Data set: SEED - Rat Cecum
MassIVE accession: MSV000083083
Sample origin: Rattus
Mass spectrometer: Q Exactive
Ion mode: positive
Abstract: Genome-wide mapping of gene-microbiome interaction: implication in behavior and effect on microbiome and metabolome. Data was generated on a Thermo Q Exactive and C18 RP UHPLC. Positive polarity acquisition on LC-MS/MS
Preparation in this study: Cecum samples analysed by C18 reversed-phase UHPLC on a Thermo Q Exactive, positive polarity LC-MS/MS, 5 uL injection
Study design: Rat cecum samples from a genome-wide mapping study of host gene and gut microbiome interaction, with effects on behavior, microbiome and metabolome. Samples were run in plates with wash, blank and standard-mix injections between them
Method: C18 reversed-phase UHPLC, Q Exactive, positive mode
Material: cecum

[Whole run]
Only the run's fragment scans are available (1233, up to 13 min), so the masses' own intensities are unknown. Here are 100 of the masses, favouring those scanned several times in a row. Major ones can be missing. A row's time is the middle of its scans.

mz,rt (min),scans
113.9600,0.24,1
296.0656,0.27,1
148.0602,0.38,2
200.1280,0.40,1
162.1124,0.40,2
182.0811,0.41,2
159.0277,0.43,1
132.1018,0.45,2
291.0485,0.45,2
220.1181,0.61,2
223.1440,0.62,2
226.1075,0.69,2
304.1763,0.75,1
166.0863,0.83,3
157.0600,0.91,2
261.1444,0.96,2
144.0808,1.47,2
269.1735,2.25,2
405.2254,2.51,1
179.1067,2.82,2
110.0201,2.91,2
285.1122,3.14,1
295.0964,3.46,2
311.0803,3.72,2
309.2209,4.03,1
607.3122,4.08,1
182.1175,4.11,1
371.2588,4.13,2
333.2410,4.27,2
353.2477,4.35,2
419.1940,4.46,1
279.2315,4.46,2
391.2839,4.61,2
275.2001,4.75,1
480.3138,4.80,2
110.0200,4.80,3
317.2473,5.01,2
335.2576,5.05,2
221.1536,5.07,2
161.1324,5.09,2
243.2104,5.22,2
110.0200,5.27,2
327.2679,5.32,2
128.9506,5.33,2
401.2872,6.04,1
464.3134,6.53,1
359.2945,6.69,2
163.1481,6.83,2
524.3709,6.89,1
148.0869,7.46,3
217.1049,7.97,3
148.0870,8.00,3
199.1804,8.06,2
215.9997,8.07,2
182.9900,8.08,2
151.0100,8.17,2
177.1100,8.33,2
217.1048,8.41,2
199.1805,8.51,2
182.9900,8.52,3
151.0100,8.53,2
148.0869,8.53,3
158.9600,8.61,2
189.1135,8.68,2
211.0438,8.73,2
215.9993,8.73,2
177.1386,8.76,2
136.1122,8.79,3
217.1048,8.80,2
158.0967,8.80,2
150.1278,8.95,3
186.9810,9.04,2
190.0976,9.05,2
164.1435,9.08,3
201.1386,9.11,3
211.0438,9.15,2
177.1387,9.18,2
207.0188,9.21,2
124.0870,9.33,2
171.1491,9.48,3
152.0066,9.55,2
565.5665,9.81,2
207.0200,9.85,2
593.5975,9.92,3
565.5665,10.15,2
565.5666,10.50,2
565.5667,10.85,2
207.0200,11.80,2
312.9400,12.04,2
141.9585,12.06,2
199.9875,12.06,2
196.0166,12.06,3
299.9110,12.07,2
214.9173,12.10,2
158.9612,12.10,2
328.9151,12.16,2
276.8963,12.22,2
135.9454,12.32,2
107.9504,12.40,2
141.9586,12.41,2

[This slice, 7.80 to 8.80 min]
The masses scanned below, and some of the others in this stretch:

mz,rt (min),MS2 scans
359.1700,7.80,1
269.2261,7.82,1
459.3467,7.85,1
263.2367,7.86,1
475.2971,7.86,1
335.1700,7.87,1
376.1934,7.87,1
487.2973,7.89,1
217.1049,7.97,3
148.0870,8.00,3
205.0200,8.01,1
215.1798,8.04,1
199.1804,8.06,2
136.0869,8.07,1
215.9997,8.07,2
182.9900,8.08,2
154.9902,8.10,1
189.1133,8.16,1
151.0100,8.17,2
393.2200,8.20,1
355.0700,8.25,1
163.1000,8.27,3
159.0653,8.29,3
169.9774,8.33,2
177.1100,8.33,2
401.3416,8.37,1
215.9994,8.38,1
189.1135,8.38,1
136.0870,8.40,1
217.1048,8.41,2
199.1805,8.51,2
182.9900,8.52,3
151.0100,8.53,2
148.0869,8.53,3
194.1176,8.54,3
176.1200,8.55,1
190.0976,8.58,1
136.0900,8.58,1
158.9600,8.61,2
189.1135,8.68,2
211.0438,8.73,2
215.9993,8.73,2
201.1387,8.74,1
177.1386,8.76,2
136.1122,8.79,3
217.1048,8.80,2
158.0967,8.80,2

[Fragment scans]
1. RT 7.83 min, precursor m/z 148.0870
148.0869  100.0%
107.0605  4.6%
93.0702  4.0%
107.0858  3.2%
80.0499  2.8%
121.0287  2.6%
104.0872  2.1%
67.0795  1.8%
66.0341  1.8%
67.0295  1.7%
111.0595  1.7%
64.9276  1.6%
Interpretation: Ion formula C8H10N3+; adduct and structure open. Confidence 0.97.

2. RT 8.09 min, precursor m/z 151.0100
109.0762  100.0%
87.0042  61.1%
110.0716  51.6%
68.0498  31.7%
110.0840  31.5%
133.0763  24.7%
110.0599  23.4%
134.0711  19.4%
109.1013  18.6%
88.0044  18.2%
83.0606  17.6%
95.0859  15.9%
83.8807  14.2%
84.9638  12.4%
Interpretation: Unknown.

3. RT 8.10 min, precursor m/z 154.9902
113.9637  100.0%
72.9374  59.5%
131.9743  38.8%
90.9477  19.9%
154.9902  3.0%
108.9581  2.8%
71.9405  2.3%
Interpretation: Reads as inorganic or metal-containing ion. Confidence 0.80.

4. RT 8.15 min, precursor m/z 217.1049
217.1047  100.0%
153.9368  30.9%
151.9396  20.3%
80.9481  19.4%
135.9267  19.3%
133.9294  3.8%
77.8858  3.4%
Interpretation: Reads as inorganic or metal-containing ion. Confidence 0.80.

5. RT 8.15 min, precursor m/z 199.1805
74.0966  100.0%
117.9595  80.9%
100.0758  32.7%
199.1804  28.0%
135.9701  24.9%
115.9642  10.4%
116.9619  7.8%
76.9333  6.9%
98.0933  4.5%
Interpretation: C11H23N2O+; most likely C11H22N2O as [M+H]+. No structure assigned. Confidence 0.77. Class: Organic carbonic acids and derivatives.
Possible structures for C11H22N2O [M+H]+ (probability): 3-cyclohexyl-1,1-diethylurea, CCN(CC)C(=O)NC1CCCCC1, p=0.49; not listed, p=0.51

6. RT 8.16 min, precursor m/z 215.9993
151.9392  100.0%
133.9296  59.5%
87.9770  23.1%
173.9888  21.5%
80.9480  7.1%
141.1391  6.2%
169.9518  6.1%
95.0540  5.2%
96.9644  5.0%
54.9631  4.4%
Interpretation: Reads as inorganic or metal-containing ion. Confidence 0.80.

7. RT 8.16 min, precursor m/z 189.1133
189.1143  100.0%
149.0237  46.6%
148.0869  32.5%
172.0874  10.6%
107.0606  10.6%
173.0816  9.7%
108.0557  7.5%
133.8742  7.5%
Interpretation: Precursor loses NH3 to 172.0874. Ion formula C10H13N4+; adduct and structure open. Confidence 0.92.

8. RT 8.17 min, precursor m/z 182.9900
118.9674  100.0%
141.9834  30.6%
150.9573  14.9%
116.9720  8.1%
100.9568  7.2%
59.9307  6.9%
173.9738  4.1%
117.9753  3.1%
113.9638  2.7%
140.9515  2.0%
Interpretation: Reads as inorganic or metal-containing ion. Confidence 0.80.

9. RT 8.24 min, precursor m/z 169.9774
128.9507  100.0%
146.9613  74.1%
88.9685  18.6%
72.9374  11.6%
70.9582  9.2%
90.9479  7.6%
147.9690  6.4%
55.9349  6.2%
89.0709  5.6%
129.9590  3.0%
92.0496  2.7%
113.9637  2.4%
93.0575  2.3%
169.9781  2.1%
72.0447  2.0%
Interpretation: Reads as inorganic or metal-containing ion. Confidence 0.80.

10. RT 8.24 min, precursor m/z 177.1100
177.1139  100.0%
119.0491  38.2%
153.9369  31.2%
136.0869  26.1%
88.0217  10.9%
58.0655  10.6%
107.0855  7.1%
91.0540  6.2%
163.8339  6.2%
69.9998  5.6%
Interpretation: Low-mass fragments fit 58.0655 C3H8N+.

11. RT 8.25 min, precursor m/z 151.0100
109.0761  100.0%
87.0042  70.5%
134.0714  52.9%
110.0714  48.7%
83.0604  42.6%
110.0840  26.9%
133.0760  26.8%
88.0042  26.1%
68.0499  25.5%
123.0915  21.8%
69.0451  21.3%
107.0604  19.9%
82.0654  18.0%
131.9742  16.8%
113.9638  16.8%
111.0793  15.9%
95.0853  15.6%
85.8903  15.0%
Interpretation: Not annotated.

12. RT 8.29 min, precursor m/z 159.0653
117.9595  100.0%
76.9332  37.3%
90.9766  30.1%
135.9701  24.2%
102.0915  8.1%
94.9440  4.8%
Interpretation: Reads as inorganic or metal-containing ion. Confidence 0.80.

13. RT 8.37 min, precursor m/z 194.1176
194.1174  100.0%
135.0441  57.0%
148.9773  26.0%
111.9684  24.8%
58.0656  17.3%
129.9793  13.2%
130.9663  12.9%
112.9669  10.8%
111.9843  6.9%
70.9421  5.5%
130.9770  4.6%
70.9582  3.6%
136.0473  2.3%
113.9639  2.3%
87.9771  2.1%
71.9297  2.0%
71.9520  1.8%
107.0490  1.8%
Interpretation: Precursor loses C3H9N to 135.0441. C11H16NO2+; most likely C11H16NO2 as [M]+. No structure assigned.

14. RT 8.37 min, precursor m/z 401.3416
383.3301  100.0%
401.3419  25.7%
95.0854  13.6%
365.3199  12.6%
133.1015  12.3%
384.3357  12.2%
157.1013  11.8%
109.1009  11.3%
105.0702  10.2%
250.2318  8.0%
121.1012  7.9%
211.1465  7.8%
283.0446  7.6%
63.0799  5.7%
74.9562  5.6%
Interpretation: Ion formula C27H45O2+; adduct and structure open. Confidence 1.00. Class: Steroids and steroid derivatives.

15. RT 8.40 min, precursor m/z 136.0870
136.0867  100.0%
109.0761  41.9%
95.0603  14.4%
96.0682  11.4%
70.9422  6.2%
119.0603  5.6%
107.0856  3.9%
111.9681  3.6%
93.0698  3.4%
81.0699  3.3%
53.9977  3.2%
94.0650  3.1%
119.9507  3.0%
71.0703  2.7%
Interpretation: Ion formula C7H10N3+; adduct and structure open. Confidence 1.00.

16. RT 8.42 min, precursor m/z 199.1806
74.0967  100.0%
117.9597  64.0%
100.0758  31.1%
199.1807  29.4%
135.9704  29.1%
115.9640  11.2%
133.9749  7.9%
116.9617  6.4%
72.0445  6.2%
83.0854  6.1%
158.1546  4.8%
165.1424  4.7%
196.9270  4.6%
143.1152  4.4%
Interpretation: Peaks explained: 100.0758 C5H10NO+, 83.0854 C6H11+, 74.0967 C4H12N+, 72.0445 C3H6NO+. C11H23N2O+; most likely C11H22N2O as [M+H]+. No structure assigned. Confidence 0.76. Class: Organic carbonic acids and derivatives.
Possible structures for C11H22N2O [M+H]+ (probability): 3-cyclohexyl-1,1-diethylurea, CCN(CC)C(=O)NC1CCCCC1, p=0.49; not listed, p=0.51

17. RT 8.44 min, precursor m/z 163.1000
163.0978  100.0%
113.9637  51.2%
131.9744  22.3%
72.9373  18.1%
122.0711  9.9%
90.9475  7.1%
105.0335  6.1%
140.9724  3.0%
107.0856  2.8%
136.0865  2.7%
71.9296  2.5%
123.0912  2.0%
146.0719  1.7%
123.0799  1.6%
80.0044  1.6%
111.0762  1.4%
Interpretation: Low-mass fragments fit 107.0856 C8H11+.

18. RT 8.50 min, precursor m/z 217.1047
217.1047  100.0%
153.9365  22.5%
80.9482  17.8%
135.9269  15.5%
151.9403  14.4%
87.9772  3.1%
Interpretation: Reads as inorganic or metal-containing ion. Confidence 0.80.

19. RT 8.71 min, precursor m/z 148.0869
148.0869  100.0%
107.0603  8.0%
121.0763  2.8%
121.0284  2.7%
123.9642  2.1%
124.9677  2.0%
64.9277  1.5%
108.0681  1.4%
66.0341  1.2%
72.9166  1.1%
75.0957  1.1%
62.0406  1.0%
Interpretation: Fragment formulas: 121.0763 C7H9N2+, 107.0603 C6H7N2+. Ion formula C8H10N3+; adduct and structure open. Confidence 1.00.

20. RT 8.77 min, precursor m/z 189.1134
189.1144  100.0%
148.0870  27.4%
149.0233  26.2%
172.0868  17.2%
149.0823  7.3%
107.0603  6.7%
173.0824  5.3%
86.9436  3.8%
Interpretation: Ion formula C10H13N4+; adduct and structure open. Confidence 0.92.

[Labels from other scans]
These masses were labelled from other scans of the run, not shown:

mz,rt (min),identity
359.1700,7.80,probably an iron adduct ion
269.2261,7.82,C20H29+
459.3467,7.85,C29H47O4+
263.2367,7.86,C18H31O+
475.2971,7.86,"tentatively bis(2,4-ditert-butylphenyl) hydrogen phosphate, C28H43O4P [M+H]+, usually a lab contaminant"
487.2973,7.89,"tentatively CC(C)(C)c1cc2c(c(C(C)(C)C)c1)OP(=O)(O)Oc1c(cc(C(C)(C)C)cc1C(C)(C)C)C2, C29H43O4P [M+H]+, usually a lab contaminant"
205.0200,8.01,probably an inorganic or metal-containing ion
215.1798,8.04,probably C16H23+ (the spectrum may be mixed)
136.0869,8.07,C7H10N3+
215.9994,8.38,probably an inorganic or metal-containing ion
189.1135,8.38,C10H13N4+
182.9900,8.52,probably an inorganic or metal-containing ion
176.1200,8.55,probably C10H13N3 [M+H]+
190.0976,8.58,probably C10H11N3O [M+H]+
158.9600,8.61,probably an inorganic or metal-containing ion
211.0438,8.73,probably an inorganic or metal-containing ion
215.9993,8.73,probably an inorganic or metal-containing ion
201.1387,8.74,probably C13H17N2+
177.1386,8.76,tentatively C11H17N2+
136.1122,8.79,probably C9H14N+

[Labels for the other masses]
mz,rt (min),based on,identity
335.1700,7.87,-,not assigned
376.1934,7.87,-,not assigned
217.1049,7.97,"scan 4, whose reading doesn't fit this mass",not assigned
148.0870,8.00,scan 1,C8H10N3+
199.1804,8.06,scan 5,probably C11H22N2O [M+H]+
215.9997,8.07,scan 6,probably an inorganic or metal-containing ion
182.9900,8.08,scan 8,probably an inorganic or metal-containing ion
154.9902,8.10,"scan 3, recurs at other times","probably an inorganic or metal-containing ion (perhaps background, or a peak's tail)"
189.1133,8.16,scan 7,C10H13N4+
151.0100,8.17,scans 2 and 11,not assigned
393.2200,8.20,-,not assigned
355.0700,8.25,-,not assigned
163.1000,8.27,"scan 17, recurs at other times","not assigned (perhaps background, or a peak's tail)"
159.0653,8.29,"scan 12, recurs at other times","probably an inorganic or metal-containing ion (perhaps background, or a peak's tail)"
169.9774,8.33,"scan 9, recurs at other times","probably an inorganic or metal-containing ion (perhaps background, or a peak's tail)"
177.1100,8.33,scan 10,not assigned
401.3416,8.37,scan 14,C27H45O2+
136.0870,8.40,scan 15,C7H10N3+
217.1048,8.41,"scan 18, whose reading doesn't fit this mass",not assigned
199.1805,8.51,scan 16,probably C11H22N2O [M+H]+
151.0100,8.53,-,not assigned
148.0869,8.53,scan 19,C8H10N3+
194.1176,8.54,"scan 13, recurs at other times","probably C11H16NO2 [M]+ (perhaps background, or a peak's tail)"
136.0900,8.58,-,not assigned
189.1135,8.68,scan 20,C10H13N4+
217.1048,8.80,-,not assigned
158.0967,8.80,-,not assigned